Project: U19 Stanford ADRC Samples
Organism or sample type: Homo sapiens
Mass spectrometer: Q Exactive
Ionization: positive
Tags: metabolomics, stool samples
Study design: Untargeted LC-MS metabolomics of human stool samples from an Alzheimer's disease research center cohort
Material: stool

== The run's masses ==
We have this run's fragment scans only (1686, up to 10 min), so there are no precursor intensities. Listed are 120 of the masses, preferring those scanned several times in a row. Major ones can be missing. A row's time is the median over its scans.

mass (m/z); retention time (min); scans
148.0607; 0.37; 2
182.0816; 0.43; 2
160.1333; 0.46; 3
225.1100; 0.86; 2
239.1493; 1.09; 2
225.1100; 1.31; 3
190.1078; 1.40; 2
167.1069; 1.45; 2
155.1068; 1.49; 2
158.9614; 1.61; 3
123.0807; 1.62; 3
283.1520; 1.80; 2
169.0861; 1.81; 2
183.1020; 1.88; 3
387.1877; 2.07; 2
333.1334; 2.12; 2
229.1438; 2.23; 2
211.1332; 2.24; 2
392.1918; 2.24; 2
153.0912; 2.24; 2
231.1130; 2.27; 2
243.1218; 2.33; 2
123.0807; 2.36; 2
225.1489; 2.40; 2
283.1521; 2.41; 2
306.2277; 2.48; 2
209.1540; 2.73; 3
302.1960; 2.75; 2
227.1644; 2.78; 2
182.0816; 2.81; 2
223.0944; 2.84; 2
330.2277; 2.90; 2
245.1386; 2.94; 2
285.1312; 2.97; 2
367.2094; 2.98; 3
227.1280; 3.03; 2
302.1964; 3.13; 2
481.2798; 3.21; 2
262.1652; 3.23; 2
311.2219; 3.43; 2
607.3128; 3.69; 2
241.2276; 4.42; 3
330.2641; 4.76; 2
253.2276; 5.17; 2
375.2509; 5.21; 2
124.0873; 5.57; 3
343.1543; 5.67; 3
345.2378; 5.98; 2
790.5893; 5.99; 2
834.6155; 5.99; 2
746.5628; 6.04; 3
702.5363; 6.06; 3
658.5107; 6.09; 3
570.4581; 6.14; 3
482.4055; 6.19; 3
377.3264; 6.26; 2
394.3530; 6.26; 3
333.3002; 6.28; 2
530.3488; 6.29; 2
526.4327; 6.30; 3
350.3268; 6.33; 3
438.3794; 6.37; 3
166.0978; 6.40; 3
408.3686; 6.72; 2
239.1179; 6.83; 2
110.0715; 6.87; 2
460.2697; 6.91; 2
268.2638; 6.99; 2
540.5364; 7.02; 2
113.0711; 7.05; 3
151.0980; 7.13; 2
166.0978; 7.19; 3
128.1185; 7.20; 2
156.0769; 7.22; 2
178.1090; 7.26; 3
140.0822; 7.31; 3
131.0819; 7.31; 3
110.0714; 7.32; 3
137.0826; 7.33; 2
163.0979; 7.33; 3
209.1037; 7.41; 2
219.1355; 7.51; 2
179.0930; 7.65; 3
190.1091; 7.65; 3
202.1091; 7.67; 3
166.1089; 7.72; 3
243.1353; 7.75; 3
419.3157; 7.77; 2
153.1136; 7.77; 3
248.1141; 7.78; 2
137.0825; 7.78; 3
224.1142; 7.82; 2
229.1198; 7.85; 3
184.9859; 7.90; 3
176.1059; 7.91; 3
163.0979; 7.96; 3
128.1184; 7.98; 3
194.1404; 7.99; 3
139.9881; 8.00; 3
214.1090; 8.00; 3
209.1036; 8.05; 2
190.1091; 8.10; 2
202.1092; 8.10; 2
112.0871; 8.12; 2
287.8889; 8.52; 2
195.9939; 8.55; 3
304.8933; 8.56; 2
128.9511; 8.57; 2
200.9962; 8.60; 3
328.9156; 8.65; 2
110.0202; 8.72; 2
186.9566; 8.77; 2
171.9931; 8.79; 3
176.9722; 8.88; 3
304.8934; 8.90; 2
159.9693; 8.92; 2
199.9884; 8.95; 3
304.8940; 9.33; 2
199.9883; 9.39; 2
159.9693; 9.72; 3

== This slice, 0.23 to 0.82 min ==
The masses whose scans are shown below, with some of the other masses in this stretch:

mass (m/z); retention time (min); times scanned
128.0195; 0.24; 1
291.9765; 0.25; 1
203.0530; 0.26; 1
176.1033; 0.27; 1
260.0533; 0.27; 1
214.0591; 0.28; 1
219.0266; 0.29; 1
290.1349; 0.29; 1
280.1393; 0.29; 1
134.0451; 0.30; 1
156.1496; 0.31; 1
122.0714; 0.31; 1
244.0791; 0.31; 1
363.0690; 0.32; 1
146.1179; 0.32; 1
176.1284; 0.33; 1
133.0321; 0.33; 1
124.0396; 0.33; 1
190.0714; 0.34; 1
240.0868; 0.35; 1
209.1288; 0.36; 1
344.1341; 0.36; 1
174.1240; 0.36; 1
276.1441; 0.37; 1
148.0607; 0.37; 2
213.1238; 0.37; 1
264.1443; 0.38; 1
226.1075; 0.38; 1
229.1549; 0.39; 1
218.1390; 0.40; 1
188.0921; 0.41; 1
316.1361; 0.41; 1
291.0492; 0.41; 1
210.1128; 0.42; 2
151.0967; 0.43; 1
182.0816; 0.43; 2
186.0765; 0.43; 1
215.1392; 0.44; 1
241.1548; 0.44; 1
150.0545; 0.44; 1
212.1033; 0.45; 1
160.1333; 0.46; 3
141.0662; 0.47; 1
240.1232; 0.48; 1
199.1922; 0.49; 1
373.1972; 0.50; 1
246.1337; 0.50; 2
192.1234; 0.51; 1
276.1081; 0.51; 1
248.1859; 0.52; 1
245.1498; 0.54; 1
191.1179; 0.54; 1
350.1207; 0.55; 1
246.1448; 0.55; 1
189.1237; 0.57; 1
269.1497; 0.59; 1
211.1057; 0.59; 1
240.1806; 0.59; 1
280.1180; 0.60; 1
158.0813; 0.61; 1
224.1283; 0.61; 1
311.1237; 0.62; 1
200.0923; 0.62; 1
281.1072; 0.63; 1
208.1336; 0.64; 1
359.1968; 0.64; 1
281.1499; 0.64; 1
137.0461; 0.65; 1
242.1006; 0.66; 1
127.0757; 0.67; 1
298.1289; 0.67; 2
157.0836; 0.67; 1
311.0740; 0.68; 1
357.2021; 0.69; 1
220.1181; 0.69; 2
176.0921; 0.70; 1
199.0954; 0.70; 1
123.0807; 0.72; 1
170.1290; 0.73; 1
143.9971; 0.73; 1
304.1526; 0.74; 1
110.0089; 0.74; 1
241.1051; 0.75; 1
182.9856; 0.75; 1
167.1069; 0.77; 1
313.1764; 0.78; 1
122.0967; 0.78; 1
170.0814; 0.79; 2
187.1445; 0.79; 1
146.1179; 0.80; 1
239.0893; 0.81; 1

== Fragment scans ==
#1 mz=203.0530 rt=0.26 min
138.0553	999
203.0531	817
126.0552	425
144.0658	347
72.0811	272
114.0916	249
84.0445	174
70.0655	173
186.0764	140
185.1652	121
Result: By mass alone: 138.0553 C7H8NO2+, 126.0552 C6H8NO2+, 84.0445 C4H6NO+. No formula scored well. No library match.

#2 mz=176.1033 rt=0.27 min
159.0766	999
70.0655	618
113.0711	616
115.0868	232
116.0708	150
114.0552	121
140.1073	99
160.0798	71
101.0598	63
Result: Losses: H3N (ammonia) to 159.0766. Level 2: Citrulline | C6H13N3O3 | [M+H]+ | NC(=O)NCCCC(N)C(=O)O

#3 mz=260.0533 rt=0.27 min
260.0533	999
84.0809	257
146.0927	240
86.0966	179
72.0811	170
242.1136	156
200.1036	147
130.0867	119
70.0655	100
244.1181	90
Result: Ion formula probably C6H15NO8P+. A better scan would help confirm this.

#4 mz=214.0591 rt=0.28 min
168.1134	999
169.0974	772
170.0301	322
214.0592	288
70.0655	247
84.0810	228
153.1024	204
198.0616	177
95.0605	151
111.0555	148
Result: Elutes with scan 2, and together they fit one molecule, C6H13N3O3, as [M+H]+ there and [M+K]+ here. That would make the ion C6H13KN3O3+.

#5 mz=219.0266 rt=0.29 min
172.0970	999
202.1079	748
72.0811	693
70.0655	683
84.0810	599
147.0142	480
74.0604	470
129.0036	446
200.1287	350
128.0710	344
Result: By mass alone: 74.0604 C3H8NO+, 70.0655 C4H8N+. No formula scored well. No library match.

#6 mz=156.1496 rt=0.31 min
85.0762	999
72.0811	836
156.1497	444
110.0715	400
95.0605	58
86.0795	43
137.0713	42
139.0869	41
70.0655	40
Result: Ion formula probably C8H18N3+. This spectrum alone may not be enough to confirm it. (p = 0.84)

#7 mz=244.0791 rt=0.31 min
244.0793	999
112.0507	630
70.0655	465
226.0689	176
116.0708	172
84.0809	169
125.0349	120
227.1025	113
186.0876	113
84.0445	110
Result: Mass differences fit H2O to 226.0689. Likely formula C8H15NO6 ([M+Na]+, ion C8H15NNaO6+). A better scan would help confirm this. (p = 0.82).
Possible structures for C8H15NO6 [M+Na]+ (probability): N-acetylglucosamine, CC(=O)NC1C(O)OC(CO)C(O)C1O: 20%; CN(C=O)C1C(O)OC(CO)C(O)C1O: 11%; N-Acetyl-D-Mannosamine, CC(=O)NC(C=O)C(O)C(O)C(O)CO: 7%; not listed: 62%

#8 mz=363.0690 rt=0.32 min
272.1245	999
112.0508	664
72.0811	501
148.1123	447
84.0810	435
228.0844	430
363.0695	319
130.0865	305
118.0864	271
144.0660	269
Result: By mass alone: 148.1123 C10H14N+, 130.0865 C6H12NO2+, 112.0508 C4H6N3O+, 84.0810 C5H10N+, 72.0811 C4H10N+. No formula scored well. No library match.

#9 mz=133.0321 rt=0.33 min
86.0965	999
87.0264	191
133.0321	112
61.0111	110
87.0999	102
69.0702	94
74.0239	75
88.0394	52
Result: Mass differences fit CH2O2 to 87.0264. By mass alone: 69.0702 C5H9+. No formula scored well. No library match.

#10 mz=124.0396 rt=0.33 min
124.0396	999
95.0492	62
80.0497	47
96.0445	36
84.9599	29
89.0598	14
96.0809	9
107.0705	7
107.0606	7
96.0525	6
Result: Mass differences fit CO to 96.0445, CO2 to 80.0497. Fragments: 96.0445 C5H6NO+, 80.0497 C5H6N+. Ion formula probably C6H6NO2+.

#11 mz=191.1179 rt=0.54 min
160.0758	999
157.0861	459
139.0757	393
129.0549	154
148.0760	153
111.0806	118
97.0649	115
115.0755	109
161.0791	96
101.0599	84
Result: Mass differences fit CH5N to 160.0758. Fragments: 160.0758 C10H10NO+, 148.0760 C9H10NO+, 111.0806 C7H11O+, 97.0649 C6H9O+. [M+H]+ of C11H14N2O; best candidate, uncertain: N-Methylserotonin, CNCCc1c[nH]c2ccc(O)cc12. (p = 0.58). Likely class: Indoles and derivatives.
Possible structures for C11H14N2O [M+H]+ (probability): N-Methylserotonin, CNCCc1c[nH]c2ccc(O)cc12: 58%; Norpsilocin, CNCCc1c[nH]c2cccc(O)c12: 8%; not listed: 34%

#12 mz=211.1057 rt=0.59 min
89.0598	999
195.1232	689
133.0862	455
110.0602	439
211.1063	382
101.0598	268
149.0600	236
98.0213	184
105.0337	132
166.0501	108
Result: Likely formula C8H16N2O3 ([M+Na]+, ion C8H16N2NaO3+). (p = 0.90) Likely class: Carboxylic acids and derivatives. This ion alone may not settle the call.

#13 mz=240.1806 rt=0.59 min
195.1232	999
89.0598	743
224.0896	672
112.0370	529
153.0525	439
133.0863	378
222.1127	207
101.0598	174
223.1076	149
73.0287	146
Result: Mass differences fit C2H7N to 195.1232. Composition C10H26NO5+; not identified further. A better scan would help confirm this.

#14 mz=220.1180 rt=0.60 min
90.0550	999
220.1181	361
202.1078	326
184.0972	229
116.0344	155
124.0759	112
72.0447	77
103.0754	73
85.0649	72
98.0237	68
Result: Neutral losses: H2O (water) to 202.1078, H4O2 (two waters) to 184.0972. Putatively pantothenic acid (C9H17NO5, [M+H]+): CC(C)(CO)C(O)C(=O)NCCC(=O)O Stereochemistry is not determined.

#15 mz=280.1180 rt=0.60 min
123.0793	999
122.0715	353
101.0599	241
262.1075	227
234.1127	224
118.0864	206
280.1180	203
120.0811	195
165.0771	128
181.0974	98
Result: Mass differences fit H2O to 262.1075, CH2O2 to 234.1127. Fragments: 262.1075 C14H16NO4+, 234.1127 C13H16NO3+, 120.0811 C8H10N+, 118.0864 C5H12NO2+, 101.0599 C5H9O2+. Composition C14H18NO5+; not identified further.

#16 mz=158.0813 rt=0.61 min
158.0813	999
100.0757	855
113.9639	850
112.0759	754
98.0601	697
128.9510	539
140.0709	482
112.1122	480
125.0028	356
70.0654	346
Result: Mass differences fit H2O to 140.0709, CH2O2 to 112.0759, C2H4O2 to 98.0601. Assigned product ions: 140.0709 C7H10NO2+, 112.0759 C6H10NO+, 100.0757 C5H10NO+, 98.0601 C5H8NO+, 70.0654 C4H8N+. Likely formula C7H11NO3 ([M+H]+, ion C7H12NO3+).

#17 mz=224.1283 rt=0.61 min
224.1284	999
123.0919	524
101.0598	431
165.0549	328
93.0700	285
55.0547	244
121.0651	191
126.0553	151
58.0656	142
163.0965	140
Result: Mass differences fit C3H9N to 165.0549. Ion formula probably C12H18NO3+. (p = 0.89)

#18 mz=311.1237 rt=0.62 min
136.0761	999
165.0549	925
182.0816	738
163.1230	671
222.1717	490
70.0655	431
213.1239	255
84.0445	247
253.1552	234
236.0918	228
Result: Mass differences fit C2H5NO2 to 236.0918, C5H7NO3 to 182.0816. Fragment formulas: 182.0816 C9H12NO3+, 165.0549 C9H9O3+, 136.0761 C8H10NO+. Likely Glutamyltyrosine, NC(CCC(=O)NC(Cc1ccc(O)cc1)C(=O)O)C(=O)O (C14H18N2O6, [M+H]+). (p = 0.88).
Possible structures for C14H18N2O6 [M+H]+ (probability): Glutamyltyrosine, NC(CCC(=O)NC(Cc1ccc(O)cc1)C(=O)O)C(=O)O: 88%; not listed: 12%

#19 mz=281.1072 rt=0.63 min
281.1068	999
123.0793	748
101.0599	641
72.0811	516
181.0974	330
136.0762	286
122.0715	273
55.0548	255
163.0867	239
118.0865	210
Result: Likely formula C12H16N4O2S ([M+H]+, ion C12H17N4O2S+). A better scan would help confirm this. (p = 0.75).
Possible structures (probability): Cc1ncc(Cn2c(C)c(CCO)sc2=O)c(N)n1 as [M+H]+: 38%; Cc1ncc(C[n+]2csc(CCOO)c2C)c(N)n1 as [M]+: 5%; CC1=C(CCO)S(=O)C=[N+]1Cc1cnc(C)nc1N as [M]+: 3%; not listed: 54%

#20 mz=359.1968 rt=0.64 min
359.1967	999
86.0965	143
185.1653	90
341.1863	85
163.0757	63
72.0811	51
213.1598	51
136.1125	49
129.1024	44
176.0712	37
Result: Peaks explained: 341.1863 C20H25N2O3+, 185.1653 C10H21N2O+, 163.0757 C10H11O2+, 86.0965 C5H12N+. Likely formula C20H26N2O4 ([M+H]+, ion C20H27N2O4+). (p = 0.90)

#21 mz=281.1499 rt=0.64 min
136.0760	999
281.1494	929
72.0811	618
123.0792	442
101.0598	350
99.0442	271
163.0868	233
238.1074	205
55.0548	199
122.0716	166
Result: Assigned ions: 136.0760 C8H10NO+, 101.0598 C5H9O2+, 72.0811 C4H10N+. [M+H]+ of C14H20N2O4; a weak lead is Val-Tyr, CC(C)C(N)C(=O)NC(Cc1ccc(O)cc1)C(=O)O or something close to it. (p = 0.54). Likely class: Carboxylic acids and derivatives.
Possible structures for C14H20N2O4 [M+H]+ (probability): Val-Tyr, CC(C)C(N)C(=O)NC(Cc1ccc(O)cc1)C(=O)O: 15%; Tyrosyl-Valine, CC(C)C(NC(=O)C(N)Cc1ccc(O)cc1)C(=O)O: 6%; not listed: 79%

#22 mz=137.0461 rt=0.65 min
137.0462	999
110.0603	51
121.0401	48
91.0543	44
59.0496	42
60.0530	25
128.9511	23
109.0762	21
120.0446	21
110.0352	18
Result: Mass differences fit HCN to 110.0352. Ion formula probably C5H5N4O+. A better scan would help confirm this.

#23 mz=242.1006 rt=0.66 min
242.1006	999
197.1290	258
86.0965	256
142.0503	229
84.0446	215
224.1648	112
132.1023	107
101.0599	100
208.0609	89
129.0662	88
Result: Elutes with scan 14, and the two masses fit one molecule, C9H17NO5, as [M+H]+ there and [M+Na]+ here. So this ion is probably C9H17NNaO5+.
Possible structures for C9H17NO5 [M+Na]+ (probability): pantothenic acid, CC(C)(CO)C(O)C(=O)NCCC(=O)O: 20%; not listed: 80%

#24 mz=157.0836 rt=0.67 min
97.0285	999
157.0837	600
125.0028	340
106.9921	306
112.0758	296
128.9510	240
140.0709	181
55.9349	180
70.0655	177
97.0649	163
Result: By mass alone: 112.0758 C6H10NO+, 97.0285 C5H5O2+. No formula scored well. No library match.

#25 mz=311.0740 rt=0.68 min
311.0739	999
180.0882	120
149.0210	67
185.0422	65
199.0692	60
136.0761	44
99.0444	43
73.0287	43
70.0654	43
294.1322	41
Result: Mass differences fit C6H10O5 to 149.0210. By mass alone: 136.0761 C8H10NO+, 99.0444 C5H7O2+, 73.0287 C3H5O2+, 70.0654 C4H8N+. No formula scored well. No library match.

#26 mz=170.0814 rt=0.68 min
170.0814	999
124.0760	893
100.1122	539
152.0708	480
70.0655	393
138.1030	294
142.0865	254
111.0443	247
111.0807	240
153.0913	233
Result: Mass differences fit H2O to 152.0708, CO to 142.0865, CH2O2 to 124.0760. Fragment formulas: 152.0708 C8H10NO2+, 142.0865 C7H12NO2+, 124.0760 C7H10NO+, 70.0655 C4H8N+. Likely formula C8H11NO3 ([M+H]+, ion C8H12NO3+). (p = 0.75)

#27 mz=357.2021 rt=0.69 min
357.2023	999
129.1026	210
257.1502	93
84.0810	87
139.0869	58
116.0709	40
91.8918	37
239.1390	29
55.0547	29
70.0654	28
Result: By mass alone: 139.0869 C7H11N2O+, 129.1026 C6H13N2O+, 116.0709 C5H10NO2+, 84.0810 C5H10N+, 55.0547 C4H7+. Formula candidates: C17H29N2O6+ 0.19. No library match.

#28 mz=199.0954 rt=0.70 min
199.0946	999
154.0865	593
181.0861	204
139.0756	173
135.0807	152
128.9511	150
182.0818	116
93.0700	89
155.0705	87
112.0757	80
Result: Mass differences fit H2O to 181.0861. By mass alone: 155.0705 C8H11O3+, 154.0865 C8H12NO2+, 135.0807 C9H11O+, 93.0700 C7H9+. No formula scored well. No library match.

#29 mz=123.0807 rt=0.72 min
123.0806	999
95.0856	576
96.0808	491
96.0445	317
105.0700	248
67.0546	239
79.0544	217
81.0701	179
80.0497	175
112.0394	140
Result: Mass differences fit H2O to 105.0700, CO to 95.0856, C2H2O to 81.0701. Assigned ions: 105.0700 C8H9+, 95.0856 C7H11+, 67.0546 C5H7+. Likely formula C8H10O ([M+H]+, ion C8H11O+). (p = 0.73)

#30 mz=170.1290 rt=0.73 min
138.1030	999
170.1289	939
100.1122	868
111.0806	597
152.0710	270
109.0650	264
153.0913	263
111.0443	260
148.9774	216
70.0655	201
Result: Mass differences fit CH4O to 138.1030. Fragments: 138.1030 C7H12N3+, 111.0806 C7H11O+, 109.0650 C7H9O+, 100.1122 C6H14N+, 70.0655 C4H8N+. Ion formula probably C8H16N3O+. (p = 0.65)

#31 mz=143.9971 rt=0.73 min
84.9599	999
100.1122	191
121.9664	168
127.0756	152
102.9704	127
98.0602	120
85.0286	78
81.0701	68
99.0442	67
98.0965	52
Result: No formula scored well. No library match.

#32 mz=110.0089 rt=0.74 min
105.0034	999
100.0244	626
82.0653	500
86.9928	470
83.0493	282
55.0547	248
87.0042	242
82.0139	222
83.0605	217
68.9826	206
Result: Likely magnesium adduct ion: MgC3H4NO2+. (p = 0.79)

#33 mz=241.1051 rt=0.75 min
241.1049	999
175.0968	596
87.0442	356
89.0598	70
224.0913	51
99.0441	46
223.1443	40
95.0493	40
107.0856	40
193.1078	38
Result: By mass alone: 107.0856 C8H11+, 99.0441 C5H7O2+, 89.0598 C4H9O2+, 87.0442 C4H7O2+. Formula candidates: C10H18NaO5+ 0.30. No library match.

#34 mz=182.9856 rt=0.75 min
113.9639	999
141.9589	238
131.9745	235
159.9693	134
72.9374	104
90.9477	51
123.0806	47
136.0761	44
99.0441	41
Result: Likely inorganic or metal-containing ion. (p = 0.80)

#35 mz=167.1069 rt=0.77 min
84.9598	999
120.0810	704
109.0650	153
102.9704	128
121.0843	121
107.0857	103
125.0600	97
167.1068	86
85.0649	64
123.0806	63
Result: Mass differences fit C2H4O2 to 107.0857. By mass alone: 125.0600 C7H9O2+, 120.0810 C8H10N+, 109.0650 C7H9O+, 107.0857 C8H11+, 85.0649 C5H9O+. No formula scored well. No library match.

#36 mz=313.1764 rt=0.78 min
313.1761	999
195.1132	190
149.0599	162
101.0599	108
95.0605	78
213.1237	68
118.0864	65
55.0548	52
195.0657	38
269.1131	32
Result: Ion formula probably C15H25N2O5+. A better scan would help confirm this. (p = 0.70)

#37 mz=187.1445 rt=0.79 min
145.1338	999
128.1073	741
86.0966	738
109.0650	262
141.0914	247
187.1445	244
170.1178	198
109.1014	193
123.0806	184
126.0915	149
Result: Mass differences fit NH3 to 170.1178, C2H2O to 145.1338. Fragment formulas: 170.1178 C9H16NO2+, 145.1338 C7H17N2O+, 141.0914 C8H13O2+, 128.1073 C7H14NO+, 109.0650 C7H9O+, 86.0966 C5H12N+. Likely N-(5-acetamidopentyl)acetamide, CC(=O)NCCCCCNC(C)=O (C9H18N2O2, [M+H]+). (p = 0.73). Likely class: Carboxylic acids and derivatives.
Possible structures for C9H18N2O2 [M+H]+ (probability): N-(5-acetamidopentyl)acetamide, CC(=O)NCCCCCNC(C)=O: 73%; not listed: 27%

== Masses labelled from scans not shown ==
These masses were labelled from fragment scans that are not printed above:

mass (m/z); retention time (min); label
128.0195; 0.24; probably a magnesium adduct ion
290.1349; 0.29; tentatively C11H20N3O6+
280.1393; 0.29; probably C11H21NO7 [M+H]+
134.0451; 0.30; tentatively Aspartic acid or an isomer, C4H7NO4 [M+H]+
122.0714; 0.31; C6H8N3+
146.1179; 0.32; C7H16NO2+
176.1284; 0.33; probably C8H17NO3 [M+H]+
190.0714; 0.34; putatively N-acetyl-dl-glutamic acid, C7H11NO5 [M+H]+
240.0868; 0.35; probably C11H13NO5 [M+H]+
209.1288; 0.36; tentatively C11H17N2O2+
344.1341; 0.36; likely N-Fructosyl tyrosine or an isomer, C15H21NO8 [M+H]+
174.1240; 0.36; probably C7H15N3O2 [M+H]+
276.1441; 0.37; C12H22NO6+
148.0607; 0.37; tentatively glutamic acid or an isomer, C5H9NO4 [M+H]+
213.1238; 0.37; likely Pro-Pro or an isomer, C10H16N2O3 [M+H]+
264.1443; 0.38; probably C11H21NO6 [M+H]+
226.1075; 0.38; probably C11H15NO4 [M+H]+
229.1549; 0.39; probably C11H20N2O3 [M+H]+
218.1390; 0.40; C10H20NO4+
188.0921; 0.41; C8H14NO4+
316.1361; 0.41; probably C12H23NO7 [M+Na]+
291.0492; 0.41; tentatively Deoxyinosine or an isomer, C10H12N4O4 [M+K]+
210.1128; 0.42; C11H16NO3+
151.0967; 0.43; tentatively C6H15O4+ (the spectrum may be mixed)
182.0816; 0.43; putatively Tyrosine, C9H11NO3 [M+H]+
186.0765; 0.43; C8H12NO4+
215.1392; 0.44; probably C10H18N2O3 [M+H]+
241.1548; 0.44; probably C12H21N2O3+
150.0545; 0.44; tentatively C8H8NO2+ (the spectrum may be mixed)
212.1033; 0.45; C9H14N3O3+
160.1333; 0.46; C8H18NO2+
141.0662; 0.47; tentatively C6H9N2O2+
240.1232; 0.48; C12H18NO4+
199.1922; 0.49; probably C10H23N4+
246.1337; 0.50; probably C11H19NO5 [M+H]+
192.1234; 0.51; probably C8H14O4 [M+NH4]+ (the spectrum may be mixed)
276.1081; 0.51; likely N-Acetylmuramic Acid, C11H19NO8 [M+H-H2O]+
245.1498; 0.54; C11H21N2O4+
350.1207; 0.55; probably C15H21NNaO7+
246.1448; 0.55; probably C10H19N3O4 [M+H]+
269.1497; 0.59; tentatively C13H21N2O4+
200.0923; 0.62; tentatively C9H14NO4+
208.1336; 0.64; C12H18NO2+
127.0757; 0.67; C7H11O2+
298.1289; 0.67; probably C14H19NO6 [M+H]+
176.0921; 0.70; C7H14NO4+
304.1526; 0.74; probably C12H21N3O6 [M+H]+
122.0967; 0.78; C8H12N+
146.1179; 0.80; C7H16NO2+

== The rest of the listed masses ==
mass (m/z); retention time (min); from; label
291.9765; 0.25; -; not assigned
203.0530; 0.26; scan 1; not assigned
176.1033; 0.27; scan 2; putatively Citrulline, C6H13N3O3 [M+H]+
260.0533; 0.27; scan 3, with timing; tentatively C6H15NO8P+, though it may just be [M+K]+ of the molecule that gives 244.0791 (C8H15NO6)
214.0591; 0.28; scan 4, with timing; probably [M+K]+ of the molecule that gives 176.1033 (putatively Citrulline)
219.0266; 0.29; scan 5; not assigned
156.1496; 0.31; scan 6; tentatively C8H18N3+
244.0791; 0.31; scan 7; probably C8H15NO6 [M+Na]+
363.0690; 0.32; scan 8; not assigned
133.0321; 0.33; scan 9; not assigned
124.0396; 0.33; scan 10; tentatively C6H6NO2+
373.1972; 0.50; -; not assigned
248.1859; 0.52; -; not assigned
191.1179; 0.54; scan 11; tentatively N-Methylserotonin, C11H14N2O [M+H]+
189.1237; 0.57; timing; probably [M+H]+ of the molecule that gives 211.1057 (C8H16N2O3)
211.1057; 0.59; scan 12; probably C8H16N2O3 [M+Na]+
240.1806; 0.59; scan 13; probably C10H26NO5+
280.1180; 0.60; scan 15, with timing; probably [M+H-H2O]+ of the molecule that gives 298.1289 (C14H19NO6)
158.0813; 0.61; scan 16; probably C7H11NO3 [M+H]+
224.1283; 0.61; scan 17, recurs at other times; tentatively C12H18NO3+ (perhaps background, or a peak's tail)
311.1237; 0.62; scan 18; likely Glutamyltyrosine, C14H18N2O6 [M+H]+
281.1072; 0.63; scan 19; probably C12H16N4O2S [M+H]+
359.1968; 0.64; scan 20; probably C20H26N2O4 [M+H]+
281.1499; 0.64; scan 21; tentatively Val-Tyr or an isomer, C14H20N2O4 [M+H]+
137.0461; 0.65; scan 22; tentatively C5H5N4O+
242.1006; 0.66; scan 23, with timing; probably [M+Na]+ of the molecule that gives 220.1181 (putatively pantothenic acid)
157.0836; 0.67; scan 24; not assigned
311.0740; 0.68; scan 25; not assigned
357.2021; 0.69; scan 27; not assigned
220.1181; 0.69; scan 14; putatively pantothenic acid, C9H17NO5 [M+H]+
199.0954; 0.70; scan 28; not assigned
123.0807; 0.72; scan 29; probably C8H10O [M+H]+
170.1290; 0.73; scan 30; tentatively C8H16N3O+
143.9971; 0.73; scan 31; not assigned
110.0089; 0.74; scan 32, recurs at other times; probably a magnesium adduct ion (perhaps background, or a peak's tail)
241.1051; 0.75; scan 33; not assigned
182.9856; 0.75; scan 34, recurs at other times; probably an inorganic or metal-containing ion (perhaps background, or a peak's tail)
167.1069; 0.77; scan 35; not assigned
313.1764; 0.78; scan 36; tentatively C15H25N2O5+
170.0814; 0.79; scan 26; probably C8H11NO3 [M+H]+
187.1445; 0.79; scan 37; likely N-(5-acetamidopentyl)acetamide, C9H18N2O2 [M+H]+
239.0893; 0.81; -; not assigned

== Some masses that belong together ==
- At 0.27 min, 2 masses probably come from one molecule, putatively Citrulline (C6H13N3O3): 176.1033 [M+H]+ and 214.0591 [M+K]+.
- At 0.59 min, 2 masses probably come from one molecule, C8H16N2O3: 211.1057 [M+Na]+ and 189.1237 [M+H]+.
- At 0.67 min, 2 masses probably come from one molecule, C14H19NO6: 298.1289 [M+H]+ and 280.1180 [M+H-H2O]+.
- At 0.69 min, 2 masses probably come from one molecule, putatively pantothenic acid (C9H17NO5): 220.1181 [M+H]+ and 242.1006 [M+Na]+.